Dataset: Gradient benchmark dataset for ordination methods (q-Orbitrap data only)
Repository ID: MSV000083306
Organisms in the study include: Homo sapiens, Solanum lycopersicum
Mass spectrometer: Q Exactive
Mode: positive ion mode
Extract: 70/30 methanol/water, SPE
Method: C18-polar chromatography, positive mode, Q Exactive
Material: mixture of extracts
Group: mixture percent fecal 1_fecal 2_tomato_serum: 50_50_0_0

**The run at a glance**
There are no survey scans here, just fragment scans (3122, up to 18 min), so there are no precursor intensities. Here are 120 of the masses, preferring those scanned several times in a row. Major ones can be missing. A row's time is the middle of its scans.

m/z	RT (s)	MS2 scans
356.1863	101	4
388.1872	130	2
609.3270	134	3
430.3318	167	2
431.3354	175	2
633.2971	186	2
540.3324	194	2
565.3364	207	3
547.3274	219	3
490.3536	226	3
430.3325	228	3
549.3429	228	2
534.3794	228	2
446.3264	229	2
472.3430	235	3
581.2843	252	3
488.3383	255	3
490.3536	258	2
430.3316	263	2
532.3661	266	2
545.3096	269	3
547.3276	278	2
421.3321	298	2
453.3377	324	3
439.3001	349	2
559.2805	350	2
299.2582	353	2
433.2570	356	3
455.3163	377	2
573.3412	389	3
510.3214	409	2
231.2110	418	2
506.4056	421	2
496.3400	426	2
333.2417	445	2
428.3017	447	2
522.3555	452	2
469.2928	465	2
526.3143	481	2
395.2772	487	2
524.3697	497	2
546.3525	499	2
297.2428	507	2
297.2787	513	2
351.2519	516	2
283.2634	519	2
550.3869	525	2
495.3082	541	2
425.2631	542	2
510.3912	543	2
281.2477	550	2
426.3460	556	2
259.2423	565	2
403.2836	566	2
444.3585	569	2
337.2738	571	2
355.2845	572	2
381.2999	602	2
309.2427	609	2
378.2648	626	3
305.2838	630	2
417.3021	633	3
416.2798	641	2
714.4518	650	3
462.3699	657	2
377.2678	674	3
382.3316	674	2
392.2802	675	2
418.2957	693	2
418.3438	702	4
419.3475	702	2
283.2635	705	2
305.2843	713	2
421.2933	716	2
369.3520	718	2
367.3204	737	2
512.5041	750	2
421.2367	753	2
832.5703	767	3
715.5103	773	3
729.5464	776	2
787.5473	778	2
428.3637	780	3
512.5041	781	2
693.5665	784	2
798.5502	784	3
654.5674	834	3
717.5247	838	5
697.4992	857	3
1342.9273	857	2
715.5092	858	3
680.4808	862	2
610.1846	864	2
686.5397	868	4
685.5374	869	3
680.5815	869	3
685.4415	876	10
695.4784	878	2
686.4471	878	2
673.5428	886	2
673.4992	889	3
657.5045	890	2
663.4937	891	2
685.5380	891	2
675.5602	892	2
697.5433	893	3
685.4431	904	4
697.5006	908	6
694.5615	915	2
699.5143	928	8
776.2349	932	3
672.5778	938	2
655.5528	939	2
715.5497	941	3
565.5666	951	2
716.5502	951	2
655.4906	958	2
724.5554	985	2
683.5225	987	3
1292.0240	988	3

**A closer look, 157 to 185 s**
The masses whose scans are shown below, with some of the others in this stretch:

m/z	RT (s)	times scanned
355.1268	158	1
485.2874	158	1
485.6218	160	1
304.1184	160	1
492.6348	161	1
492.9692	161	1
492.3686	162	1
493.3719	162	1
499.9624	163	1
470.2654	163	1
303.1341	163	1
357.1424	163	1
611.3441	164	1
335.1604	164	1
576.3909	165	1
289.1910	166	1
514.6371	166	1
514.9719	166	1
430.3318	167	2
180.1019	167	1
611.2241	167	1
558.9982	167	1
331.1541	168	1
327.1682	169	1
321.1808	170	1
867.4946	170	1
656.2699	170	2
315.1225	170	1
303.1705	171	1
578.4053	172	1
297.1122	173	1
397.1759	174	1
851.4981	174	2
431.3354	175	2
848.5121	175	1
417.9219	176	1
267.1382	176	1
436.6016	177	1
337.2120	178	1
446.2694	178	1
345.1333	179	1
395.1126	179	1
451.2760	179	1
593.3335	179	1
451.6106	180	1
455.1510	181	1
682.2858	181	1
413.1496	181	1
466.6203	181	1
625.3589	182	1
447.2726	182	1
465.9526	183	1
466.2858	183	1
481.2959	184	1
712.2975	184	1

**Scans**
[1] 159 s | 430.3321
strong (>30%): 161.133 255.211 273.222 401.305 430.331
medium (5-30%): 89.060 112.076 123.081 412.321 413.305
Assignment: Likely formula C27H43NO3 ([M+H]+, ion C27H44NO3+). (p = 0.88). Class: Steroids and steroid derivatives.
Annotated peaks:
m/z 112.076 C6H10NO+
m/z 123.081 C8H11O+
m/z 161.133 C12H17+
m/z 255.211 C19H27+
m/z 273.222 C19H29O+
m/z 401.305 C26H41O3+
m/z 412.321 C27H42NO2+
m/z 413.305 C27H41O3+
m/z 430.331 C27H44NO3+ (precursor)
Chance of each structure for C27H43NO3 [M+H]+:
CC1CNC2(OC3CC4C5CCC6CC(O)CCC6(C)C5CCC4(C)C3C2C)C(=O)C1 (in silico) (10%)
CC1CNC2C(C)C3CCC4C5CCC6CC(O)CCC6(C)C5CC4(C)C3OC23OC13 (3%)
other (87%)

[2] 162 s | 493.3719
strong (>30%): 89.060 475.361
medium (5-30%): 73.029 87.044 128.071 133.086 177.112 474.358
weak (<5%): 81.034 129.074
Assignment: Likely formula C29H49NO5 ([M+H]+, ion C29H50NO5+). (p = 0.83) Class: Steroids and steroid derivatives. What was isolated is the M+1 isotope of that ion.

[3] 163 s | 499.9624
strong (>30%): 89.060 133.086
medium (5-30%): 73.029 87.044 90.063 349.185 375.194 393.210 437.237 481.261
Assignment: Small ions: 133.086 C6H13O3+, 89.060 C4H9O2+, 87.044 C4H7O2+, 73.029 C3H5O2+. Commonly read as 133.086 (polyethylene glycol unit), 89.060 (polyethylene glycol unit), though other structures fit. Formula: undetermined. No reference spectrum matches.

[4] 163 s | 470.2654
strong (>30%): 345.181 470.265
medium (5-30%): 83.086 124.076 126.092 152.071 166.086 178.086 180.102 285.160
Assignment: The ion is C26H36N3O5+. Possibly formed in the source. (p = 0.91).
Annotated peaks:
m/z 83.086 C6H11+
m/z 124.076 C7H10NO+
m/z 126.092 C7H12NO+
m/z 152.071 C8H10NO2+
m/z 166.086 C9H12NO2+
m/z 178.086 C10H12NO2+
m/z 180.102 C10H14NO2+
m/z 285.160 C17H21N2O2+
m/z 345.181 C19H25N2O4+
m/z 470.265 C26H36N3O5+ (precursor)

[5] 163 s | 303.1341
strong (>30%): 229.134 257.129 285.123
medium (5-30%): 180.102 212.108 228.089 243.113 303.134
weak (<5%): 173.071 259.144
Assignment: The ion is C16H19N2O4+. (p = 1.00).
Annotated peaks:
m/z 180.102 C10H14NO2+
m/z 212.108 C14H14NO+
m/z 229.134 C14H17N2O+
m/z 243.113 C14H15N2O2+
m/z 257.129 C15H17N2O2+
m/z 285.123 C16H17N2O3+
m/z 303.134 C16H19N2O4+ (precursor)

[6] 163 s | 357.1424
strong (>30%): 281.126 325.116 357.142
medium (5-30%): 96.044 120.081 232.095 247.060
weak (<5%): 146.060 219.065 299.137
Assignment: Ion formula probably C17H22N2NaO5+. (p = 0.70).
Annotated peaks:
m/z 96.044 C5H6NO+
m/z 120.081 C8H10N+
m/z 146.060 C9H8NO+
m/z 232.095 C11H15NNaO3+
m/z 247.060 C13H11O5+
m/z 281.126 C15H18N2NaO2+
m/z 325.116 C16H18N2NaO4+
m/z 357.142 C17H22N2NaO5+ (precursor)

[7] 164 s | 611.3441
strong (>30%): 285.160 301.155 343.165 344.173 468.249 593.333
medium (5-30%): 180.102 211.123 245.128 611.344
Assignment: Likely formula C33H46N4O7 ([M+H]+, ion C33H47N4O7+). (p = 0.94). Class: Tetrapyrroles and derivatives.
Annotated peaks:
m/z 180.102 C10H14NO2+
m/z 211.123 C14H15N2+
m/z 245.128 C14H17N2O2+
m/z 285.160 C17H21N2O2+
m/z 301.155 C17H21N2O3+
m/z 343.165 C19H23N2O4+
m/z 344.173 C19H24N2O4+•
m/z 468.249 C26H34N3O5+
m/z 593.333 C33H45N4O6+
m/z 611.344 C33H47N4O7+ (precursor)

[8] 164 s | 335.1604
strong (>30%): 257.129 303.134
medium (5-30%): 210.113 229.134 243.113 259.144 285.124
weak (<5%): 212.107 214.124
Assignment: Likely formula C17H22N2O5 ([M+H]+, ion C17H23N2O5+). (p = 0.98).
Annotated peaks:
m/z 210.113 C11H16NO3+
m/z 212.107 C14H14NO+
m/z 229.134 C14H17N2O+
m/z 243.113 C14H15N2O2+
m/z 257.129 C15H17N2O2+
m/z 259.144 C15H19N2O2+
m/z 285.124 C16H17N2O3+
m/z 303.134 C16H19N2O4+

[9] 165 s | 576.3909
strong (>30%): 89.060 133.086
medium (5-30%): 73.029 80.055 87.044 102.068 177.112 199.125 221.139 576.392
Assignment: Ion formula probably C33H54NO7+. This scan alone may not settle the call. (p = 0.75).
Annotated peaks:
m/z 73.029 C3H5O2+
m/z 87.044 C4H7O2+
m/z 576.392 C33H54NO7+ (precursor)

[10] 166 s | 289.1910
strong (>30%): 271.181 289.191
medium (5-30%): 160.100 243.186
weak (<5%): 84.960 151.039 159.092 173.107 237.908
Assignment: Likely formula C17H24N2O2 ([M+H]+, ion C17H25N2O2+). (p = 0.97).
Annotated peaks:
m/z 160.100 C10H12N2+•
m/z 173.107 C11H13N2+
m/z 243.186 C16H23N2+
m/z 271.181 C17H23N2O+
m/z 289.191 C17H25N2O2+ (precursor)
Chance of each structure for C17H24N2O2 [M+H]+:
Cc1cc2nc(CCCCCCCC(=O)O)[nH]c2cc1C (in silico) (12%)
other (88%)

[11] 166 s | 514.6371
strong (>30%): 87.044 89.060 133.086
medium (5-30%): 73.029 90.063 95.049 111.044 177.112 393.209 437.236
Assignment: Small ions: 133.086 C6H13O3+, 111.044 C6H7O2+, 95.049 C6H7O+, 89.060 C4H9O2+, 87.044 C4H7O2+, 73.029 C3H5O2+. Commonly read as 133.086 (polyethylene glycol unit), 89.060 (polyethylene glycol unit), though other structures fit. Formula: undetermined. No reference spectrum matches.

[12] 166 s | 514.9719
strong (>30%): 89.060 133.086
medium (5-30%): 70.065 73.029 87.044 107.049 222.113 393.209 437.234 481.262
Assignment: Small ions: 133.086 C6H13O3+, 107.049 C7H7O+, 89.060 C4H9O2+, 87.044 C4H7O2+, 73.029 C3H5O2+, 70.065 C4H8N+. Commonly read as 133.086 (polyethylene glycol unit), 89.060 (polyethylene glycol unit), though other structures fit. Formula: undetermined. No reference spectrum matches.

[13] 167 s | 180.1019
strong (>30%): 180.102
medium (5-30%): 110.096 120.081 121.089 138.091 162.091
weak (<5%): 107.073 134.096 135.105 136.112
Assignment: The ion is C10H14NO2+. (p = 1.00). Class: Pyridines and derivatives. Possibly formed in the source.
Annotated peaks:
m/z 110.096 C7H12N+
m/z 120.081 C8H10N+
m/z 134.096 C9H12N+
m/z 136.112 C9H14N+
m/z 138.091 C8H12NO+
m/z 162.091 C10H12NO+
m/z 180.102 C10H14NO2+ (precursor)

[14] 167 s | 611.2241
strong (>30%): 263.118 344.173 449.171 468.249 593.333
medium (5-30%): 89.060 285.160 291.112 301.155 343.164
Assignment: Precursor loses C6H10O5 to 449.171. Small ions: 89.060 C4H9O2+. Commonly read as 89.060 (polyethylene glycol unit), though other structures fit. Formula: undetermined. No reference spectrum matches.

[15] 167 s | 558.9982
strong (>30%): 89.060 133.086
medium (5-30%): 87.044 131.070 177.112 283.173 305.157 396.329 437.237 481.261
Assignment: Small ions: 133.086 C6H13O3+, 89.060 C4H9O2+, 87.044 C4H7O2+. Commonly read as 133.086 (polyethylene glycol unit), 89.060 (polyethylene glycol unit), though other structures fit. Formula: undetermined. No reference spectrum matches.

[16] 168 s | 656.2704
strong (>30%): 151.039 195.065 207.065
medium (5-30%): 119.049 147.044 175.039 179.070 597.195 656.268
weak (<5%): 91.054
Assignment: Candidate ion formulas, none certain: C34H42NO12+, score 0.55. Under C34H42NO12+: fragments: 207.065 C11H11O4+, 195.065 C10H11O4+, 179.070 C10H11O3+, 175.039 C10H7O3+, 151.039 C8H7O3+, 147.044 C9H7O2+, 119.049 C8H7O+, 91.054 C7H7+. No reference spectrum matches.

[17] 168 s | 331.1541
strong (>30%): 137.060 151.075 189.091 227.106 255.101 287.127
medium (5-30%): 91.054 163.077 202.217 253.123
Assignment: Likely formula C19H22O5 ([M+H]+, ion C19H23O5+). (p = 0.90).
Annotated peaks:
m/z 91.054 C7H7+
m/z 137.060 C8H9O2+
m/z 151.075 C9H11O2+
m/z 189.091 C12H13O2+
m/z 227.106 C15H15O2+
m/z 253.123 C17H17O2+

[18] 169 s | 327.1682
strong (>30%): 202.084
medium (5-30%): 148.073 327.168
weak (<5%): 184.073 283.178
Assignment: Ion formula probably C17H24N2NaO3+. (p = 0.69).
Annotated peaks:
m/z 148.073 C7H11NNaO+
m/z 202.084 C10H13NNaO2+
m/z 327.168 C17H24N2NaO3+ (precursor)

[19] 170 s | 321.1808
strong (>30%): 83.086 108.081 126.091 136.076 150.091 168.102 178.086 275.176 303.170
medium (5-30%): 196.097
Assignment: Likely formula C17H24N2O4 ([M+H]+, ion C17H25N2O4+). (p = 0.92).
Annotated peaks:
m/z 83.086 C6H11+
m/z 108.081 C7H10N+
m/z 126.091 C7H12NO+
m/z 136.076 C8H10NO+
m/z 150.091 C9H12NO+
m/z 168.102 C9H14NO2+
m/z 178.086 C10H12NO2+
m/z 196.097 C10H14NO3+
m/z 275.176 C16H23N2O2+
m/z 303.170 C17H23N2O3+

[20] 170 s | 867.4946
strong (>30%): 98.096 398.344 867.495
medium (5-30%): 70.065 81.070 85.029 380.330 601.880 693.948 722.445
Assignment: Small ions: 98.096 C6H12N+, 85.029 C4H5O2+, 81.070 C6H9+, 70.065 C4H8N+. Formula: undetermined. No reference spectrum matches.

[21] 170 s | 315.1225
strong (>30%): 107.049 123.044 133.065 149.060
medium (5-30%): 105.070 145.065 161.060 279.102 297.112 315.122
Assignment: Likely formula C18H18O5 ([M+H]+, ion C18H19O5+). (p = 0.96). Class: Furanoid lignans.
Annotated peaks:
m/z 105.070 C8H9+
m/z 107.049 C7H7O+
m/z 123.044 C7H7O2+
m/z 133.065 C9H9O+
m/z 145.065 C10H9O+
m/z 149.060 C9H9O2+
m/z 161.060 C10H9O2+
m/z 279.102 C18H15O3+
m/z 297.112 C18H17O4+
m/z 315.122 C18H19O5+ (precursor)
Chance of each structure for C18H18O5 [M+H]+:
5-Hydroxyenterolactone, O=C1OCC(Cc2cccc(O)c2)C1Cc1cc(O)cc(O)c1 (26%)
4'-Hydroxyenterolactone, O=C1OCC(Cc2ccc(O)c(O)c2)C1Cc1cccc(O)c1 (10%)
4-Hydroxyenterolactone, O=C1OCC(Cc2cccc(O)c2)C1Cc1ccc(O)c(O)c1 (8%)
6'-Hydroxyenterolactone, O=C1OCC(Cc2cc(O)ccc2O)C1Cc1cccc(O)c1 (4%)
6-Hydroxyenterolactone, O=C1OCC(Cc2cccc(O)c2)C1Cc1cc(O)ccc1O (4%)
other (48%)

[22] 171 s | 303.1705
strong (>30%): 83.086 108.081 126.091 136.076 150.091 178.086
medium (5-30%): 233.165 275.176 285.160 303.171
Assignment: Appears at about the same time as scan 19, and the two masses fit one molecule, C17H24N2O4, as [M+H]+ there and [M+H-H2O]+ here. The ion is then C17H23N2O3+.
Annotated peaks:
m/z 83.086 C6H11+
m/z 108.081 C7H10N+
m/z 126.091 C7H12NO+
m/z 136.076 C8H10NO+
m/z 150.091 C9H12NO+
m/z 178.086 C10H12NO2+
m/z 233.165 C14H21N2O+
m/z 275.176 C16H23N2O2+
m/z 285.160 C17H21N2O2+
m/z 303.171 C17H23N2O3+ (precursor)

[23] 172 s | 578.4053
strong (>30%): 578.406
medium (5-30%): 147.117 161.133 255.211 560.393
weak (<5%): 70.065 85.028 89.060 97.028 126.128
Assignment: Likely formula C33H55NO7 ([M+H]+, ion C33H56NO7+). (p = 0.97). Class: Steroids and steroid derivatives.
Annotated peaks:
m/z 70.065 C4H8N+
m/z 85.028 C4H5O2+
m/z 97.028 C5H5O2+
m/z 126.128 C8H16N+
m/z 147.117 C11H15+
m/z 161.133 C12H17+
m/z 255.211 C19H27+
m/z 578.406 C33H56NO7+ (precursor)
Chance of each structure for C33H55NO7 [M+H]+:
CC1CCC2(NC1)OC1CC3C4CCC5CC(OC6OC(CO)C(O)C(O)C6O)CCC5(C)C4CCC3(C)C1C2C (46%)
other (54%)

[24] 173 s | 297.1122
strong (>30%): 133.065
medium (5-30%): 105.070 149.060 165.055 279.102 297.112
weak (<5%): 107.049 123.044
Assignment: Comes out with scan 21, and together they fit one molecule, C18H18O5, as [M+H]+ there and [M+H-H2O]+ here. The ion is then C18H17O4+.
Annotated peaks:
m/z 105.070 C8H9+
m/z 107.049 C7H7O+
m/z 123.044 C7H7O2+
m/z 133.065 C9H9O+
m/z 149.060 C9H9O2+
m/z 165.055 C9H9O3+
m/z 279.102 C18H15O3+
m/z 297.112 C18H17O4+ (precursor)

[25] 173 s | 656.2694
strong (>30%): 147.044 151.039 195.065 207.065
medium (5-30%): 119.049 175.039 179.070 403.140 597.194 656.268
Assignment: Precursor loses C3H9N to 597.194. Candidate ion formulas, none certain: C32H43NNaO12+, score 0.23. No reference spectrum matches.

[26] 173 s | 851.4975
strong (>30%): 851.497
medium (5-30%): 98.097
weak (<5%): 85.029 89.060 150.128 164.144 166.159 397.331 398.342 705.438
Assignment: Precursor loses C6H10O4 to 705.438. Small ions: 166.159 C11H20N+, 164.144 C11H18N+, 150.128 C10H16N+, 98.097 C6H12N+, 89.060 C4H9O2+, 85.029 C4H5O2+. Formula: undetermined. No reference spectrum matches.

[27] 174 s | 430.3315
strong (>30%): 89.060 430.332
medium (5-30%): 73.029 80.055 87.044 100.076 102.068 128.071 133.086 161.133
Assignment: Likely formula C27H43NO3 ([M+H]+, ion C27H44NO3+). This scan alone may not settle the call. (p = 0.84).
Annotated peaks:
m/z 73.029 C3H5O2+
m/z 87.044 C4H7O2+
m/z 100.076 C5H10NO+
m/z 128.071 C6H10NO2+
m/z 161.133 C12H17+
m/z 430.332 C27H44NO3+ (precursor)

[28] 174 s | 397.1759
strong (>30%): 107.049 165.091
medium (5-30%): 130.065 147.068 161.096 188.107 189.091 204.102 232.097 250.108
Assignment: Likely formula C22H24N2O5 ([M+H]+, ion C22H25N2O5+). (p = 0.90).
Annotated peaks:
m/z 107.049 C7H7O+
m/z 130.065 C9H8N+
m/z 147.068 C9H9NO+•
m/z 161.096 C11H13O+
m/z 165.091 C10H13O2+
m/z 188.107 C12H14NO+
m/z 189.091 C12H13O2+
m/z 204.102 C12H14NO2+
m/z 232.097 C13H14NO3+
m/z 250.108 C13H16NO4+

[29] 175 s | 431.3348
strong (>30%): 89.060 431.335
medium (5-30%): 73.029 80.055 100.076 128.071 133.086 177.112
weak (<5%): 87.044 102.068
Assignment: Small ions: 133.086 C6H13O3+, 128.071 C6H10NO2+, 100.076 C5H10NO+, 89.060 C4H9O2+, 87.044 C4H7O2+, 73.029 C3H5O2+. Commonly read as 133.086 (polyethylene glycol unit), 89.060 (polyethylene glycol unit), though other structures fit. Formula: undetermined. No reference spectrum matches.

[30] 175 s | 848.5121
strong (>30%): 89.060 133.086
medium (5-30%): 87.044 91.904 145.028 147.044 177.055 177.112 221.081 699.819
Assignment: Small ions: 133.086 C6H13O3+, 89.060 C4H9O2+, 87.044 C4H7O2+. Commonly read as 133.086 (polyethylene glycol unit), 89.060 (polyethylene glycol unit), though other structures fit. Formula: undetermined. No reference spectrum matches.

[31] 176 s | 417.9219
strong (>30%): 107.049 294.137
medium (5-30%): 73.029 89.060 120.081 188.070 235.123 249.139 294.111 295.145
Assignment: Small ions: 120.081 C8H10N+, 107.049 C7H7O+, 89.060 C4H9O2+, 73.029 C3H5O2+. Commonly read as 89.060 (polyethylene glycol unit), though other structures fit. Formula: undetermined. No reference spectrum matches.

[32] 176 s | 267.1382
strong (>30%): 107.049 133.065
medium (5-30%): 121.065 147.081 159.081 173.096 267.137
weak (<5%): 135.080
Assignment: Likely formula C18H18O2 ([M+H]+, ion C18H19O2+). (p = 0.78).
Annotated peaks:
m/z 107.049 C7H7O+
m/z 121.065 C8H9O+
m/z 133.065 C9H9O+
m/z 147.081 C10H11O+
m/z 159.081 C11H11O+
m/z 173.096 C12H13O+
m/z 267.137 C18H19O2+ (precursor)
Chance of each structure for C18H18O2 [M+H]+:
4b,5,6,10b,11,12-hexahydrochrysene-2,8-diol, Oc1ccc2c(c1)CCC1c3ccc(O)cc3CCC21 (5%)
Oc1ccc2c(c1)CCC1(C2)Cc2ccc(O)cc2C1 (5%)
Oc1ccc2c(c1)CC1(CC2)Cc2ccc(O)cc2C1 (4%)
other (86%)

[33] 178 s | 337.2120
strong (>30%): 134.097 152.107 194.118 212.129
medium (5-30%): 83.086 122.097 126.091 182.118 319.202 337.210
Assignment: Level 4: C18H28N2O4 | [M+H]+.
Annotated peaks:
m/z 83.086 C6H11+
m/z 122.097 C8H12N+
m/z 126.091 C7H12NO+
m/z 134.097 C9H12N+
m/z 152.107 C9H14NO+
m/z 182.118 C10H16NO2+
m/z 194.118 C11H16NO2+
m/z 212.129 C11H18NO3+
m/z 319.202 C18H27N2O3+
m/z 337.210 C18H29N2O4+ (precursor)

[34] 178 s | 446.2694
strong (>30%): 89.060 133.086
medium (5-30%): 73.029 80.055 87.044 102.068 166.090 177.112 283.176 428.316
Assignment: Small ions: 133.086 C6H13O3+, 89.060 C4H9O2+, 87.044 C4H7O2+, 73.029 C3H5O2+. Commonly read as 133.086 (polyethylene glycol unit), 89.060 (polyethylene glycol unit), though other structures fit. Formula: undetermined. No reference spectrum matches.

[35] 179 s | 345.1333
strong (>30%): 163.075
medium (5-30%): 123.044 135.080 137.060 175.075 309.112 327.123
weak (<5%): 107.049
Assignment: The ion is C19H21O6+. (p = 1.00).
Annotated peaks:
m/z 107.049 C7H7O+
m/z 123.044 C7H7O2+
m/z 135.080 C9H11O+
m/z 137.060 C8H9O2+
m/z 163.075 C10H11O2+
m/z 175.075 C11H11O2+
m/z 309.112 C19H17O4+
m/z 327.123 C19H19O5+

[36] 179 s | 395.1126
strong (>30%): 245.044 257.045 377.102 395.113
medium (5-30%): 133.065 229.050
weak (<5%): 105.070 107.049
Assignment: Likely formula C22H18O7 ([M+H]+, ion C22H19O7+). (p = 0.98).
Annotated peaks:
m/z 105.070 C8H9+
m/z 107.049 C7H7O+
m/z 133.065 C9H9O+
m/z 229.050 C13H9O4+
m/z 245.044 C13H9O5+
m/z 257.045 C14H9O5+
m/z 377.102 C22H17O6+
m/z 395.113 C22H19O7+ (precursor)

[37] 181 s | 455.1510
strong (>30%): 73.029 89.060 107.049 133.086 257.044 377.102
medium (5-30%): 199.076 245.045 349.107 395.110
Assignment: Small ions: 133.086 C6H13O3+, 107.049 C7H7O+, 89.060 C4H9O2+, 73.029 C3H5O2+. Commonly read as 133.086 (polyethylene glycol unit), 89.060 (polyethylene glycol unit), though other structures fit. Formula: undetermined. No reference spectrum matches.

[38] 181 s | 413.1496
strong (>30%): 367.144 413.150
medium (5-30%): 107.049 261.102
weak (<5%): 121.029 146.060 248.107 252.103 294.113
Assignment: Likely formula C25H20N2O4 ([M+H]+, ion C25H21N2O4+). (p = 0.81).
Annotated peaks:
m/z 107.049 C7H7O+
m/z 146.060 C9H8NO+
m/z 248.107 C17H14NO+
m/z 261.102 C17H13N2O+
m/z 294.113 C18H16NO3+
m/z 367.144 C24H19N2O2+
m/z 413.150 C25H21N2O4+ (precursor)

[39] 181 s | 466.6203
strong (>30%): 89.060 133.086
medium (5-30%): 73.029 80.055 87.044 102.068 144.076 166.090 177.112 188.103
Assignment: Small ions: 144.076 C5H10N3O2+, 133.086 C6H13O3+, 89.060 C4H9O2+, 87.044 C4H7O2+, 73.029 C3H5O2+. Commonly read as 133.086 (polyethylene glycol unit), 89.060 (polyethylene glycol unit), though other structures fit. Formula: undetermined. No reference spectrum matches.

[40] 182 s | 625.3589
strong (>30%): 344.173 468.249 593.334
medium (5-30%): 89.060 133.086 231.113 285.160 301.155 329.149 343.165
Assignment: Likely formula C34H48N4O7 ([M+H]+, ion C34H49N4O7+). (p = 0.94). Class: Tetrapyrroles and derivatives.
Annotated peaks:
m/z 231.113 C13H15N2O2+
m/z 285.160 C17H21N2O2+
m/z 301.155 C17H21N2O3+
m/z 329.149 C18H21N2O4+
m/z 343.165 C19H23N2O4+
m/z 344.173 C19H24N2O4+•
m/z 468.249 C26H34N3O5+
m/z 593.334 C33H45N4O6+

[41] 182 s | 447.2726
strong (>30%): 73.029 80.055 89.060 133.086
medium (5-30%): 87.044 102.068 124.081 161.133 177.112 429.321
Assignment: Small ions: 161.133 C12H17+, 133.086 C6H13O3+, 89.060 C4H9O2+, 87.044 C4H7O2+, 73.029 C3H5O2+. Commonly read as 133.086 (polyethylene glycol unit), 89.060 (polyethylene glycol unit), though other structures fit. Formula: undetermined. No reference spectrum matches.

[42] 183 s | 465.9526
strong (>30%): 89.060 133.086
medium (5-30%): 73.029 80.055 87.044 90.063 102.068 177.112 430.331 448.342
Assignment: Small ions: 133.086 C6H13O3+, 89.060 C4H9O2+, 87.044 C4H7O2+, 73.029 C3H5O2+. Commonly read as 133.086 (polyethylene glycol unit), 89.060 (polyethylene glycol unit), though other structures fit. Formula: undetermined. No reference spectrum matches.

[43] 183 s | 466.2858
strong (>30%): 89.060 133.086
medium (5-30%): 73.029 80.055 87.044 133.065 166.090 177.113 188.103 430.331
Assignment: Small ions: 133.086 C6H13O3+, 89.060 C4H9O2+, 87.044 C4H7O2+, 73.029 C3H5O2+. Commonly read as 133.086 (polyethylene glycol unit), 89.060 (polyethylene glycol unit), though other structures fit. Formula: undetermined. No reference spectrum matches.

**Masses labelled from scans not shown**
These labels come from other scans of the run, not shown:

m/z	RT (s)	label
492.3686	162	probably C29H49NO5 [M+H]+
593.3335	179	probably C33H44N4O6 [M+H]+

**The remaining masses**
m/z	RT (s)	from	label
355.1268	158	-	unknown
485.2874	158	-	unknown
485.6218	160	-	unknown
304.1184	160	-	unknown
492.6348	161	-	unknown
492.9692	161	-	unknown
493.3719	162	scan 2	perhaps an isotope peak of C29H50NO5+
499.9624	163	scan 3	unknown
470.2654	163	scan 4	probably C26H36N3O5+
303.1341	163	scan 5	C16H19N2O4+
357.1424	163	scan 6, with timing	probably [M+Na]+ of the molecule that gives 335.1604 (C17H22N2O5)
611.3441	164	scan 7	probably C33H46N4O7 [M+H]+
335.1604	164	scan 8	probably C17H22N2O5 [M+H]+
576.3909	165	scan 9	tentatively C33H54NO7+
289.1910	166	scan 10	probably C17H24N2O2 [M+H]+
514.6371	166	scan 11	unknown
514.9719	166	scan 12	unknown
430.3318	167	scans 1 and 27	probably C27H43NO3 [M+H]+
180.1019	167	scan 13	C10H14NO2+
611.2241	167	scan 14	unknown
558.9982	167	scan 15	unknown
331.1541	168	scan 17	probably C19H22O5 [M+H]+
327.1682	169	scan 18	tentatively C17H24N2NaO3+
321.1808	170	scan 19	probably C17H24N2O4 [M+H]+
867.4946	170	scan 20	unknown
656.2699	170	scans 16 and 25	unknown
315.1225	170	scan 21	probably C18H18O5 [M+H]+
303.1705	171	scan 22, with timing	probably [M+H-H2O]+ of the molecule that gives 321.1808 (C17H24N2O4)
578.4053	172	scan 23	probably C33H55NO7 [M+H]+
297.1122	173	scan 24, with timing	probably [M+H-H2O]+ of the molecule that gives 315.1225 (C18H18O5)
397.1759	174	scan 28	probably C22H24N2O5 [M+H]+
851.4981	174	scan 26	unknown
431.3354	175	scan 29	unknown
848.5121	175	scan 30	unknown
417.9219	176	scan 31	unknown
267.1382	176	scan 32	probably C18H18O2 [M+H]+
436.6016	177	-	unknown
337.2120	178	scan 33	probably C18H28N2O4 [M+H]+
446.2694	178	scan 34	unknown
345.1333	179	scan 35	C19H21O6+
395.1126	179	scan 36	probably C22H18O7 [M+H]+
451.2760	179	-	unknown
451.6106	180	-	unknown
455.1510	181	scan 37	unknown
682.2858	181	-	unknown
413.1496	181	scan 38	probably C25H20N2O4 [M+H]+
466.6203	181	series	likely a PEG-type polymer or detergent, one of a series 44.026 Da apart in neutral mass
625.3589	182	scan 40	probably C34H48N4O7 [M+H]+
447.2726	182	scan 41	unknown
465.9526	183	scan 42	unknown
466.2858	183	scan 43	unknown
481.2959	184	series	likely a PEG-type polymer or detergent, one of a series 44.026 Da apart in neutral mass
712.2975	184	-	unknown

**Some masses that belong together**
- At 164 s, 2 masses probably come from one molecule, C17H22N2O5: 335.1604 [M+H]+ and 357.1424 [M+Na]+.
- At 170 s, 2 masses probably come from one molecule, C17H24N2O4: 321.1808 [M+H]+ and 303.1705 [M+H-H2O]+.
- At 170 s, 2 masses probably come from one molecule, C18H18O5: 315.1225 [M+H]+ and 297.1122 [M+H-H2O]+.